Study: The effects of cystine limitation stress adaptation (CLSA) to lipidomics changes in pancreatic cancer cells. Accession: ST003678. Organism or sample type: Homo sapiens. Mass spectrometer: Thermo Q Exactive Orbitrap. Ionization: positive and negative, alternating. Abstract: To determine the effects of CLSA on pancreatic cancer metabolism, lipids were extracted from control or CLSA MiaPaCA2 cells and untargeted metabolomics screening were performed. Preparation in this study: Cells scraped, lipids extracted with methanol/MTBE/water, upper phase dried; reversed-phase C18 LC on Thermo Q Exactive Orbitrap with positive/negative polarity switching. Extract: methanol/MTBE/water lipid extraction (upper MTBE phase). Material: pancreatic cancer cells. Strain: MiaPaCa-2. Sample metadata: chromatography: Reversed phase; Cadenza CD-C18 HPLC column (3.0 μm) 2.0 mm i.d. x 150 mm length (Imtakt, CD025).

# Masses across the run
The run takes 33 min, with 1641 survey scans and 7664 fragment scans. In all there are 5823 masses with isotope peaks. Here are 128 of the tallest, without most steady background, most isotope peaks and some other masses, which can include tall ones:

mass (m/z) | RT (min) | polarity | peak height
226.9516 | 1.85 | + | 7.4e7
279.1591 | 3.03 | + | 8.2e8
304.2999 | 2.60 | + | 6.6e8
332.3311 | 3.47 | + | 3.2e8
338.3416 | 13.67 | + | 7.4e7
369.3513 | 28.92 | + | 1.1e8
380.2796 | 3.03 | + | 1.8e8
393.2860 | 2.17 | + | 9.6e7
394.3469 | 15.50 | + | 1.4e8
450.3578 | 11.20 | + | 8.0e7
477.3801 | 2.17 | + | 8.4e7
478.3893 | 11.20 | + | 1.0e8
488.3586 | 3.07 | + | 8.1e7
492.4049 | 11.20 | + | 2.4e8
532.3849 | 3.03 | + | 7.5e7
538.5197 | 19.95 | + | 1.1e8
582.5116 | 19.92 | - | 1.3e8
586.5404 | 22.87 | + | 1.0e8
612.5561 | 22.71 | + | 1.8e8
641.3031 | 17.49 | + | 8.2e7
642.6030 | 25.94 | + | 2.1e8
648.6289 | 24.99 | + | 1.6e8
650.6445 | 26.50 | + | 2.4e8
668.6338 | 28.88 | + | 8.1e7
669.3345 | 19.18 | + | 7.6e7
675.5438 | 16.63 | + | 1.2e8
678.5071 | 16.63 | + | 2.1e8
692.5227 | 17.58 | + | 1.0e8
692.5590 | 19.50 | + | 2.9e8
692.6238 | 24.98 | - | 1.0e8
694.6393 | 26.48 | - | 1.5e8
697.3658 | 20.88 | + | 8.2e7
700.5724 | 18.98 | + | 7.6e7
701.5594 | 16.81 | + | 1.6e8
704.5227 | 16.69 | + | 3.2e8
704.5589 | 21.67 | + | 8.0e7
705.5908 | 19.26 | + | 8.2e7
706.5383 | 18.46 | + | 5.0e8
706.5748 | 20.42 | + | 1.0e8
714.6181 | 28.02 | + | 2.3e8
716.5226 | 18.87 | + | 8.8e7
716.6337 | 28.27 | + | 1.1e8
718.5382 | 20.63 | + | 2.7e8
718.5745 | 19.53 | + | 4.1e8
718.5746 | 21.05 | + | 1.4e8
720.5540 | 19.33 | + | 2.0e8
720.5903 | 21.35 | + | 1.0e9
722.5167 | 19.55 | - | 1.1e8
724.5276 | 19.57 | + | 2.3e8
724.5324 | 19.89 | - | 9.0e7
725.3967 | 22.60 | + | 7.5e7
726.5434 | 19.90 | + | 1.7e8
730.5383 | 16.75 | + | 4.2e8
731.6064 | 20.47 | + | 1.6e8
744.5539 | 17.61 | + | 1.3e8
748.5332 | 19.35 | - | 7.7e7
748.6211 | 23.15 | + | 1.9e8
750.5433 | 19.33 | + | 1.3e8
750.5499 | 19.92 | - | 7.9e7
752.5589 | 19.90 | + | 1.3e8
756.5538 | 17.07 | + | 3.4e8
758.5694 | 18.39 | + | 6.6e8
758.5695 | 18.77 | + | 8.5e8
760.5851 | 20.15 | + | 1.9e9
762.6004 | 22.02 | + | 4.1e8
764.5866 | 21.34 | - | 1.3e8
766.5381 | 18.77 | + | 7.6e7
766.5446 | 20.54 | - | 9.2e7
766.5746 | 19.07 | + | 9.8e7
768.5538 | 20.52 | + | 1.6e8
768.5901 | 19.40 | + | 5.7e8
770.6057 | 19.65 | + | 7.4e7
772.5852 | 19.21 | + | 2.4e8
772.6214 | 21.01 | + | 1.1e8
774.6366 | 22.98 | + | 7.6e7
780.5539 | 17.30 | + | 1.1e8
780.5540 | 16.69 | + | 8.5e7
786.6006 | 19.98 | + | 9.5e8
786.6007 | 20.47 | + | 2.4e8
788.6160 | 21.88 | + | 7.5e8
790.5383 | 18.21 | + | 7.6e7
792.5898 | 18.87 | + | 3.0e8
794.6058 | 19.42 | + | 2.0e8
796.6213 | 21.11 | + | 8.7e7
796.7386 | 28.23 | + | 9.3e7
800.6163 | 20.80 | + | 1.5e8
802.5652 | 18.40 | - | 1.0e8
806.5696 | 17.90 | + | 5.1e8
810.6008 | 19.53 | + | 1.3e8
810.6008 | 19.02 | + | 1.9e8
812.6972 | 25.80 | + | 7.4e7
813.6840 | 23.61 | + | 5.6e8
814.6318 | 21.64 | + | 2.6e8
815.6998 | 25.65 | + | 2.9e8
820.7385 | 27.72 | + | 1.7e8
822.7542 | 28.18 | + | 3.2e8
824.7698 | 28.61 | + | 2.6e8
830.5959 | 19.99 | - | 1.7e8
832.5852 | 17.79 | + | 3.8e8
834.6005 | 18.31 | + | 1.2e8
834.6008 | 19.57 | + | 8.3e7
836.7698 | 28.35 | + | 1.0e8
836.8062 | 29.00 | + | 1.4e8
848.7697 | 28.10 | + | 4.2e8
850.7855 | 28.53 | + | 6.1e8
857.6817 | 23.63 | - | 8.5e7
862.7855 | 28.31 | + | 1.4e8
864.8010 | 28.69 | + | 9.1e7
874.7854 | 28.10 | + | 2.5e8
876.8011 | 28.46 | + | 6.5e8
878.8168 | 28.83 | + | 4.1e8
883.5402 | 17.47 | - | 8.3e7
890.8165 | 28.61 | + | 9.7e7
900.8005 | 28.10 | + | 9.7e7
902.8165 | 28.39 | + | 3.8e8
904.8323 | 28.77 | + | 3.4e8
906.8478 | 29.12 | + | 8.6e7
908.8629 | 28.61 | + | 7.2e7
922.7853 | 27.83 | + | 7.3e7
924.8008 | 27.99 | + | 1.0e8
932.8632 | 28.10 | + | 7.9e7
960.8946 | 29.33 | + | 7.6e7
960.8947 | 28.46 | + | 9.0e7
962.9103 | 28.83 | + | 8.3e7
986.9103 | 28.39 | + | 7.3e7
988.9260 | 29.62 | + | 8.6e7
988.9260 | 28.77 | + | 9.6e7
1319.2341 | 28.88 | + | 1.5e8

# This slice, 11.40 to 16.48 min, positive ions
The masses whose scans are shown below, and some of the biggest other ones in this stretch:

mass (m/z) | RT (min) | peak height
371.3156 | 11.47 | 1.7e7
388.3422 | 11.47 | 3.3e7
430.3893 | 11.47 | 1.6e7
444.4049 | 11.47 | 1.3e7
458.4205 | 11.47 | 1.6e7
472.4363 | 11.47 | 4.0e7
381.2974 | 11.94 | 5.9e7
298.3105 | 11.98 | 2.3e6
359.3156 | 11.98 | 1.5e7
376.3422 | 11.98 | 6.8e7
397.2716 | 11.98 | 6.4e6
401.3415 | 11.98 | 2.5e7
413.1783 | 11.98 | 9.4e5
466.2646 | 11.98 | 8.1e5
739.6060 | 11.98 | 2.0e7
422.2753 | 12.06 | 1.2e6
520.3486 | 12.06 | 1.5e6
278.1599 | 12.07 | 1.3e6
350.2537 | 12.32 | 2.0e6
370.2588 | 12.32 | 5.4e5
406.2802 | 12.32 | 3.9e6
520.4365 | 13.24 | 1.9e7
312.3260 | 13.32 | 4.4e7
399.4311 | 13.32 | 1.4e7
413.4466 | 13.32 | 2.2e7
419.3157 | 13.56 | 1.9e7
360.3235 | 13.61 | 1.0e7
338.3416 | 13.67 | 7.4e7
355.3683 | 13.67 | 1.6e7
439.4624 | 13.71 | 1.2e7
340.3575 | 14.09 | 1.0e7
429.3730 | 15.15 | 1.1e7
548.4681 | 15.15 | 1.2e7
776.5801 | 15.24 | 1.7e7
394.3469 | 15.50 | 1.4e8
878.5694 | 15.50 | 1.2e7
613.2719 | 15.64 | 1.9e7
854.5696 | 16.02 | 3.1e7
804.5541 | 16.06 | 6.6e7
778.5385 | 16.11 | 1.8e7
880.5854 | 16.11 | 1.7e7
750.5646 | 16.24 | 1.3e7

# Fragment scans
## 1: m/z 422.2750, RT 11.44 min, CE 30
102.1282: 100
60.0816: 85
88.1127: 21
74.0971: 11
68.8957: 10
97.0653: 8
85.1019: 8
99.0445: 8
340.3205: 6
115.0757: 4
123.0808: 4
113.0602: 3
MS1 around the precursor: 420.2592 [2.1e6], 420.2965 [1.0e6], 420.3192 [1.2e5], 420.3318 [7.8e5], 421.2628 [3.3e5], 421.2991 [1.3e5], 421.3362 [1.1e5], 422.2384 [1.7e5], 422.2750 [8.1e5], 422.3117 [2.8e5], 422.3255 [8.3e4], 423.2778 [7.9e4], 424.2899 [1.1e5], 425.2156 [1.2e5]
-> Low-mass fragments fit 102.1282 C6H16N+, 99.0445 C5H7O2+, 97.0653 C6H9O+, 88.1127 C5H14N+, 85.1019 C6H13+, 74.0971 C4H12N+. No confident formula. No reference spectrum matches.

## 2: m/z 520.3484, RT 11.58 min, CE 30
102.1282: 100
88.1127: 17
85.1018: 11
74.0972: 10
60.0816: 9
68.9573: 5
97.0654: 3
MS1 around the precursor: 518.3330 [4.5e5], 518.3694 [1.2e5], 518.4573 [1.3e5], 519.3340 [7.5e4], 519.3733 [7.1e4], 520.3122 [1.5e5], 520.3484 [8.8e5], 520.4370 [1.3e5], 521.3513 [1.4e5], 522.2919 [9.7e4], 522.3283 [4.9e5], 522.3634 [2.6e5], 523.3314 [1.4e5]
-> Candidate ion formulas, none certain: C26H50NO9+, score 0.86. If C26H50NO9+: fragments: 102.1282 C6H16N+, 88.1127 C5H14N+, 85.1018 C6H13+, 74.0972 C4H12N+, 60.0816 C3H10N+. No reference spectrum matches.

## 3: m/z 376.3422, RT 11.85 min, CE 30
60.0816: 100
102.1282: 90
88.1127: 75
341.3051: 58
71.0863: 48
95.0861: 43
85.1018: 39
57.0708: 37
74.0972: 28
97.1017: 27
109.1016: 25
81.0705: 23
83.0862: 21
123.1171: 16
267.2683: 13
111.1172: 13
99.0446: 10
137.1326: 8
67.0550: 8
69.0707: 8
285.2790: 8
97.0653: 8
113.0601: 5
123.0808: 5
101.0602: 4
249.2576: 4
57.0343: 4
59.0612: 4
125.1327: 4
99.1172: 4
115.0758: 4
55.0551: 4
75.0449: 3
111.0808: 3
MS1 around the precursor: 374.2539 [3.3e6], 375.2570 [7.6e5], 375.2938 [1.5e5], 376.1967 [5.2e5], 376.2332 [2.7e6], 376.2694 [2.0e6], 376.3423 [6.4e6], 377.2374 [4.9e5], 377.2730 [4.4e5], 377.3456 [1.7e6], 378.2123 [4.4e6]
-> Composition C21H46NO4+; not identified further.
Assigned peaks:
341.3051 C21H41O3+
285.2790 C18H37O2+
267.2683 C18H35O+
137.1326 C10H17+
123.1171 C9H15+
123.0808 C8H11O+
113.0601 C6H9O2+
111.1172 C8H15+
109.1016 C8H13+
101.0602 C5H9O2+
99.0446 C5H7O2+
97.1017 C7H13+
97.0653 C6H9O+
95.0861 C7H11+
85.1018 C6H13+
83.0862 C6H11+
81.0705 C6H9+
71.0863 C5H11+
69.0707 C5H9+
67.0550 C5H7+
57.0708 C4H9+

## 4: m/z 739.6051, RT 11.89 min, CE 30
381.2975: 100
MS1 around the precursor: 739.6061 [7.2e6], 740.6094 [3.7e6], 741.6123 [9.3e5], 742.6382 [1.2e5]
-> Comes out with scan 3, and the two masses fit one molecule, C21H42O4, as [M+NH4]+ there and [2M+Na]+ here. Probably MG 18:0, C21H42O4, as [2M+Na]+. Another ion of the same compound would help confirm this.
Assigned peaks:
381.2975 C21H42NaO4+

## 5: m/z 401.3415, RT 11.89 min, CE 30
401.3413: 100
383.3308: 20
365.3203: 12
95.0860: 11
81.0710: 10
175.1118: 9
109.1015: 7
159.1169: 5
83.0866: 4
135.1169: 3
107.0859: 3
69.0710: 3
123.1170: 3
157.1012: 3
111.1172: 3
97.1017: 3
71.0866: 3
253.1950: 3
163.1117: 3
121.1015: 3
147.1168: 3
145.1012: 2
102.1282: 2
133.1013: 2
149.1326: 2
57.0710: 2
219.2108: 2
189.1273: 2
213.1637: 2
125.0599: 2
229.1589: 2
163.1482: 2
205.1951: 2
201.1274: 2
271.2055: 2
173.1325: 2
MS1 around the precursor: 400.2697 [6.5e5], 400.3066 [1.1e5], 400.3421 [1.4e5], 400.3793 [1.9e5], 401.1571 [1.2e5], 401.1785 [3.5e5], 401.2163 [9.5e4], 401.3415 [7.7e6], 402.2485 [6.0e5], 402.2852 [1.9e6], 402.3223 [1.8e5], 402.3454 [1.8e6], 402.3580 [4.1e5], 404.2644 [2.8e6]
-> Likely 7-Oxocholesterol, CC(C)CCCC(C)C1CCC2C3C(=O)C=C4CC(O)CCC4(C)C3CCC12C or a close isomer (C27H44O2, [M+H]+). Class: Steroids and steroid derivatives.
Assigned peaks:
401.3413 C27H45O2+ (precursor)
383.3308 C27H43O+
365.3203 C27H41+
271.2055 C19H27O+
229.1589 C16H21O+
219.2108 C16H27+
213.1637 C16H21+
205.1951 C15H25+
201.1274 C14H17O+
189.1273 C13H17O+
175.1118 C12H15O+
173.1325 C13H17+
163.1482 C12H19+
163.1117 C11H15O+
159.1169 C12H15+
157.1012 C12H13+
149.1326 C11H17+
147.1168 C11H15+
145.1012 C11H13+
135.1169 C10H15+
133.1013 C10H13+
125.0599 C7H9O2+
123.1170 C9H15+
121.1015 C9H13+
111.1172 C8H15+
109.1015 C8H13+
107.0859 C8H11+
97.1017 C7H13+
95.0860 C7H11+
83.0866 C6H11+
Ranked candidates for C27H44O2 [M+H]+:
7-Oxocholesterol, CC(C)CCCC(C)C1CCC2C3C(=O)C=C4CC(O)CCC4(C)C3CCC12C: 0.35
CC(C)CCCC(C)C1CCC2C3C(=O)C4OC45CCCCC5(C)C3CCC12C: 0.06
CC(C)CCCC(C)C1CCC2C3C(C=O)=C4CC(O)CCC4(C)C3CCC12C: 0.04
CC(C)CCCC(C)C1CCC2C3C(=O)C=C4CCCC(O)C4(C)C3CCC12C: 0.04
CC(C)CCCC(C)C1CCC2C3=C(CCC21C)C1(C)CCC(O)CC1C(=O)C3 (in silico): 0.03
none of these: 0.48

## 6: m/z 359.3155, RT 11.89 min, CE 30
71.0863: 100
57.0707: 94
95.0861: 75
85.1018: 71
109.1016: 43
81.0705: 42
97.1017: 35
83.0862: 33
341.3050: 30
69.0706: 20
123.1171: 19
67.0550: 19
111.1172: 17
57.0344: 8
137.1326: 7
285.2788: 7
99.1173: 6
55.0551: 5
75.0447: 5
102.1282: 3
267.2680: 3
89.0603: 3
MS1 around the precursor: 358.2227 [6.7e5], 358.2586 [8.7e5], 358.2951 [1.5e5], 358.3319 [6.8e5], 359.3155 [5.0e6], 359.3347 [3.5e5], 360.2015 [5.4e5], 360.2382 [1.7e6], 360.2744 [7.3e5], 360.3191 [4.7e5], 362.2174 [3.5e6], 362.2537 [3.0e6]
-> Comes out with scan 4, and the two masses fit one molecule, C21H42O4, as [2M+Na]+ there and [M+H]+ here. MG 18:0, C21H42O4, [M+H]+ (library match).
Assigned peaks:
341.3050 C21H41O3+
285.2788 C18H37O2+
137.1326 C10H17+
123.1171 C9H15+
111.1172 C8H15+
109.1016 C8H13+
99.1173 C7H15+
97.1017 C7H13+
95.0861 C7H11+
85.1018 C6H13+
83.0862 C6H11+
81.0705 C6H9+
75.0447 C3H7O2+
71.0863 C5H11+
69.0706 C5H9+
67.0550 C5H7+
57.0707 C4H9+
57.0344 C3H5O+
55.0551 C4H7+

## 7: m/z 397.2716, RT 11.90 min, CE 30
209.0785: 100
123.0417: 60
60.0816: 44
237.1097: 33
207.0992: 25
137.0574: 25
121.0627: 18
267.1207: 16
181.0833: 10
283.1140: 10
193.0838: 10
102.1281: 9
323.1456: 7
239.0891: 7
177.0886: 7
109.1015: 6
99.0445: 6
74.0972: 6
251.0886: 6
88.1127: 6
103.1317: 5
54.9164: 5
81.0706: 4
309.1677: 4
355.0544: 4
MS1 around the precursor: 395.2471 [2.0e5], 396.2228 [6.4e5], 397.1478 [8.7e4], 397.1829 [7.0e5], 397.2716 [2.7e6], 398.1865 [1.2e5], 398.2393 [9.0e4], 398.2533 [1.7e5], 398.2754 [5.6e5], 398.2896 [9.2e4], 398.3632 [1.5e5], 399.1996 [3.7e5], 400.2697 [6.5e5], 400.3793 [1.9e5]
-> Elutes with scan 4, and together they fit one molecule, C21H42O4, as [2M+Na]+ there and [M+K]+ here. That would make the ion C21H42KO4+.

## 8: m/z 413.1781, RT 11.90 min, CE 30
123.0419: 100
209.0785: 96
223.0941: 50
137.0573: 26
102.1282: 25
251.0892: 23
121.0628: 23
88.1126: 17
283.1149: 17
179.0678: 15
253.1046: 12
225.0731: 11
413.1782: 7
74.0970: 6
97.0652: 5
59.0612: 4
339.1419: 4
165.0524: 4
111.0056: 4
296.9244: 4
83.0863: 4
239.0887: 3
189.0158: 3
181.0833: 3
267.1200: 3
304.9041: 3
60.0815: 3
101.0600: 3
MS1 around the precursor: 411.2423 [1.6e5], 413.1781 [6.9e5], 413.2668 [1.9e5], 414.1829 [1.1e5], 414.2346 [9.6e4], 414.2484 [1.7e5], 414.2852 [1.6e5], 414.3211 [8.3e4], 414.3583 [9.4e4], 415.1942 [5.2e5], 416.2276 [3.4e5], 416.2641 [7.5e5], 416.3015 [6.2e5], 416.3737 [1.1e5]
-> Best ion formula, uncertain: C18H30NaO9+.
Assigned peaks:
413.1782 C18H30NaO9+ (precursor)
339.1419 C15H24NaO7+
283.1149 C12H20NaO6+
253.1046 C11H18NaO5+
251.0892 C11H16NaO5+
225.0731 C9H14NaO5+
223.0941 C10H16NaO4+
209.0785 C9H14NaO4+
179.0678 C8H12NaO3+
165.0524 C7H10NaO3+
137.0573 C6H10NaO2+
123.0419 C5H8NaO2+
121.0628 C6H10NaO+
97.0652 C6H9O+

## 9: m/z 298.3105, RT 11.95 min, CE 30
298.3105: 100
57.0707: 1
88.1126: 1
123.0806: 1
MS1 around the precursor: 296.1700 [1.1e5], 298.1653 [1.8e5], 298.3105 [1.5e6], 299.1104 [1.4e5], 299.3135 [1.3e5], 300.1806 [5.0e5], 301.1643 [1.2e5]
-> Composition C19H40NO+; not identified further.
Assigned peaks:
298.3105 C19H40NO+ (precursor)
88.1126 C5H14N+
57.0707 C4H9+

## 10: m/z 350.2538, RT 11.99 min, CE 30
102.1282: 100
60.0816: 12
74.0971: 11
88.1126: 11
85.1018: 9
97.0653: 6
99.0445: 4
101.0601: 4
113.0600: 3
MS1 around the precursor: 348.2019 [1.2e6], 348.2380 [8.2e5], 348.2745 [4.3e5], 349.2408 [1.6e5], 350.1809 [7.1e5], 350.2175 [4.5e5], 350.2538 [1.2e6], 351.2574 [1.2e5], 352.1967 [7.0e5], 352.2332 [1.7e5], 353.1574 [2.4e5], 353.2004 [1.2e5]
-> Best ion formula, uncertain: C17H36NO6+.
Assigned peaks:
99.0445 C5H7O2+
97.0653 C6H9O+
85.1018 C6H13+

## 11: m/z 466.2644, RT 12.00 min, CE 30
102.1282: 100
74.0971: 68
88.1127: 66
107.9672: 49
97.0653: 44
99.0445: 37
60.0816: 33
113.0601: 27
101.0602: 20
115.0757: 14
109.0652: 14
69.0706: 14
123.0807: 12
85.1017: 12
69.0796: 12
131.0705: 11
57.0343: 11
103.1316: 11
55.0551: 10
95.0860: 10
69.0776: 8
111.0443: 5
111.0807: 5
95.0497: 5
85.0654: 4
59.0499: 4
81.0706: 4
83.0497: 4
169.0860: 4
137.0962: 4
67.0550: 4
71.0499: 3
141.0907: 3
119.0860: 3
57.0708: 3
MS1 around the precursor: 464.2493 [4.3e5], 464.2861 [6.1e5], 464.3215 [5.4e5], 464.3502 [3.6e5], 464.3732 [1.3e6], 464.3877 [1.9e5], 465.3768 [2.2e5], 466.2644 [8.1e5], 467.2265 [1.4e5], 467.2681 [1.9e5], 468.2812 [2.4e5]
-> Candidate ion formulas, none certain: C21H40NO10+, score 0.82. If C21H40NO10+: assigned ions: 131.0705 C6H11O3+, 123.0807 C8H11O+, 115.0757 C6H11O2+, 113.0601 C6H9O2+, 111.0807 C7H11O+, 111.0443 C6H7O2+, 109.0652 C7H9O+, 101.0602 C5H9O2+, 99.0445 C5H7O2+, 97.0653 C6H9O+, 95.0860 C7H11+, 95.0497 C6H7O+, 85.1017 C6H13+, 85.0654 C5H9O+, 69.0706 C5H9+, 59.0499 C3H7O+, 57.0343 C3H5O+, 55.0551 C4H7+. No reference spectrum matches.

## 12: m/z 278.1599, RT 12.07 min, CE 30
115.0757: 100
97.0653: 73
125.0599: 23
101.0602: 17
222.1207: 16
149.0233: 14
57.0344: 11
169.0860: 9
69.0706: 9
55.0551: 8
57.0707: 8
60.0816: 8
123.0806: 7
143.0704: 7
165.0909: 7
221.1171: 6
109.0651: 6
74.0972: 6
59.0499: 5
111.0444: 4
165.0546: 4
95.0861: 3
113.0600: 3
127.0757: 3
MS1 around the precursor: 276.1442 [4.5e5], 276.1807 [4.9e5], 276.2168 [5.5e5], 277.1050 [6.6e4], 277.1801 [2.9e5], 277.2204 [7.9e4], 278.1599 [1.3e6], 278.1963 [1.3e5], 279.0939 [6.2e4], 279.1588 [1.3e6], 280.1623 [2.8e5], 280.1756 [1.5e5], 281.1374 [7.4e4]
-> C12H24NO6+; most likely C12H20O6 as [M+NH4]+. No structure assigned.
Assigned peaks:
169.0860 C9H13O3+
165.0909 C10H13O2+
165.0546 C9H9O3+
149.0233 C8H5O3+
143.0704 C7H11O3+
125.0599 C7H9O2+
123.0806 C8H11O+
115.0757 C6H11O2+
111.0444 C6H7O2+
109.0651 C7H9O+
101.0602 C5H9O2+
97.0653 C6H9O+
69.0706 C5H9+
59.0499 C3H7O+
57.0707 C4H9+
57.0344 C3H5O+
55.0551 C4H7+

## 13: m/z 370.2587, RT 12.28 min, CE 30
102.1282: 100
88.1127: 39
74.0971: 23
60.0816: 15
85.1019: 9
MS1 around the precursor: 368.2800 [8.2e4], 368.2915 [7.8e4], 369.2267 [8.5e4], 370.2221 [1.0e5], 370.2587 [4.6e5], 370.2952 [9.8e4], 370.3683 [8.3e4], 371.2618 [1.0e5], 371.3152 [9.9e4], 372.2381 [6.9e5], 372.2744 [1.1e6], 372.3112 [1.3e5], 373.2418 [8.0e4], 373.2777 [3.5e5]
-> Best ion formula, uncertain: C20H36NO5+.
Assigned peaks:
102.1282 C6H16N+
88.1127 C5H14N+
85.1019 C6H13+
74.0971 C4H12N+
60.0816 C3H10N+

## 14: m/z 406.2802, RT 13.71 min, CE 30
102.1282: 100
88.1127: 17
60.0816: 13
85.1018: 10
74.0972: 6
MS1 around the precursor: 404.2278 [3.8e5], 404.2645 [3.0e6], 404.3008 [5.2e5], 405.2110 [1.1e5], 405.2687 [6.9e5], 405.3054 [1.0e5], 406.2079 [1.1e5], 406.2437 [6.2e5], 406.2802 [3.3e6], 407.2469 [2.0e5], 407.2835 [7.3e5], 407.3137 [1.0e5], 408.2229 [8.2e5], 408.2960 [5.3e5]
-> Best ion formula, uncertain: C20H40NO7+. Another ion of the same compound would help confirm this.
Assigned peaks:
102.1282 C6H16N+
88.1127 C5H14N+
85.1018 C6H13+
74.0972 C4H12N+
60.0816 C3H10N+

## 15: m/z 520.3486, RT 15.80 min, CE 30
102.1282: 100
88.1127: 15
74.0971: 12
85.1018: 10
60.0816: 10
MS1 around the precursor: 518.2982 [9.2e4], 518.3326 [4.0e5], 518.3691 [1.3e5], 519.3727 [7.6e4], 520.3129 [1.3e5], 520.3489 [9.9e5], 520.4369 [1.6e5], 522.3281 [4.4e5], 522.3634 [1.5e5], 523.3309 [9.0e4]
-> Candidate ion formulas, none certain: C26H50NO9+, score 0.79. If C26H50NO9+: fragments: 102.1282 C6H16N+, 88.1127 C5H14N+, 85.1018 C6H13+, 74.0971 C4H12N+, 60.0816 C3H10N+. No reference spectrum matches.

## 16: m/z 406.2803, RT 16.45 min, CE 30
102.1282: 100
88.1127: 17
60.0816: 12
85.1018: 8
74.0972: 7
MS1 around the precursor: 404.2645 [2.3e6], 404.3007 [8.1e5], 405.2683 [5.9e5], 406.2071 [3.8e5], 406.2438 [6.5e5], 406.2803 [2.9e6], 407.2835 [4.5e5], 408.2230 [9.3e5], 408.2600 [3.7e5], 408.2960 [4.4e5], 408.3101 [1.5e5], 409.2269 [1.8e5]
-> Best ion formula, uncertain: C20H40NO7+. Another ion of the same compound would help confirm this.
Assigned peaks:
102.1282 C6H16N+
88.1127 C5H14N+
85.1018 C6H13+
74.0972 C4H12N+
60.0816 C3H10N+

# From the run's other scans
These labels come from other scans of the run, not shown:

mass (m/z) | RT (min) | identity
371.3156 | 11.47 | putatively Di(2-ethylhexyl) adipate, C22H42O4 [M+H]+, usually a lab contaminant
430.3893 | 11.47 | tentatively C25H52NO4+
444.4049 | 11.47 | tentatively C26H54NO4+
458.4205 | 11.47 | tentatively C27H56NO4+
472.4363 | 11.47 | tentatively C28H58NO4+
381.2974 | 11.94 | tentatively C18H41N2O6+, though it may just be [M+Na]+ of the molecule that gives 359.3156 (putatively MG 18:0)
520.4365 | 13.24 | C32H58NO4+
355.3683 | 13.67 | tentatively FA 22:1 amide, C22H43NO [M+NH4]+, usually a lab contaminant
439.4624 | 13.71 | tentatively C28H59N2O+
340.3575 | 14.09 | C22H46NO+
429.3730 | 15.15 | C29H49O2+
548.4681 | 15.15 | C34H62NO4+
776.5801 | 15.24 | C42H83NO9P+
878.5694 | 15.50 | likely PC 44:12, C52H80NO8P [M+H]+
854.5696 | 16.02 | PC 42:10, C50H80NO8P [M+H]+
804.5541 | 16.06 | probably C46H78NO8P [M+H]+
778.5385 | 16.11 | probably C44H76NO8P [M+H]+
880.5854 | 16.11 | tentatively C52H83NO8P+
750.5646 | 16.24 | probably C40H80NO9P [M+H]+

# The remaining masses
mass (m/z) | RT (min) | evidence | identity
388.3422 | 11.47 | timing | probably [M+NH4]+ of the molecule that gives 371.3156 (putatively Di(2-ethylhexyl) adipate), usually a lab contaminant
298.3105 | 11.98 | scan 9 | C19H40NO+
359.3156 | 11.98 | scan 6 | putatively MG 18:0, C21H42O4 [M+H]+
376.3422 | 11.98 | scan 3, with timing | probably [M+NH4]+ of the molecule that gives 359.3156 (putatively MG 18:0)
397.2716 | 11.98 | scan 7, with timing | probably [M+K]+ of the molecule that gives 359.3156 (putatively MG 18:0)
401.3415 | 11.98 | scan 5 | likely 7-Oxocholesterol or an isomer, C27H44O2 [M+H]+
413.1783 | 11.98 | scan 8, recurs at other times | tentatively C18H30NaO9+ (perhaps background, or a peak's tail)
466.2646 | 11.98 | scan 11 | unknown
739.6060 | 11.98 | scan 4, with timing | probably [2M+Na]+ of the molecule that gives 359.3156 (putatively MG 18:0)
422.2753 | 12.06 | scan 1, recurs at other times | unknown (perhaps background, or a peak's tail)
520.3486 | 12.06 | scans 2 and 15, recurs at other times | unknown (perhaps background, or a peak's tail)
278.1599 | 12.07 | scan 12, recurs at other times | probably C12H20O6 [M+NH4]+ (perhaps background, or a peak's tail)
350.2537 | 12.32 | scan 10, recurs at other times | tentatively C17H36NO6+ (perhaps background, or a peak's tail)
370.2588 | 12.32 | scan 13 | tentatively C20H36NO5+
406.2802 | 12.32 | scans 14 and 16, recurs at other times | tentatively C20H40NO7+ (perhaps background, or a peak's tail)
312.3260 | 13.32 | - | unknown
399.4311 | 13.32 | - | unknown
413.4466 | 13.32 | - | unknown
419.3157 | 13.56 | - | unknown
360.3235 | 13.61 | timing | probably [M+Na]+ of the molecule that gives 355.3683 (tentatively FA 22:1 amide), usually a lab contaminant
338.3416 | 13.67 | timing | probably [M+H]+ of the molecule that gives 355.3683 (tentatively FA 22:1 amide), usually a lab contaminant
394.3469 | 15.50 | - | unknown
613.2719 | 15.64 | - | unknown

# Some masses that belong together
- At 11.47 min, 2 masses probably come from one molecule, putatively Di(2-ethylhexyl) adipate (C22H42O4), usually a lab contaminant: 371.3156 [M+H]+ and 388.3422 [M+NH4]+.
- At 11.98 min, 4 masses probably come from one molecule, putatively MG 18:0 (C21H42O4): 359.3156 [M+H]+, 376.3422 [M+NH4]+, 397.2716 [M+K]+ and 739.6060 [2M+Na]+.
- At 13.67 min, 3 masses probably come from one molecule, tentatively FA 22:1 amide (C22H43NO), usually a lab contaminant: 355.3683 [M+NH4]+, 338.3416 [M+H]+ and 360.3235 [M+Na]+.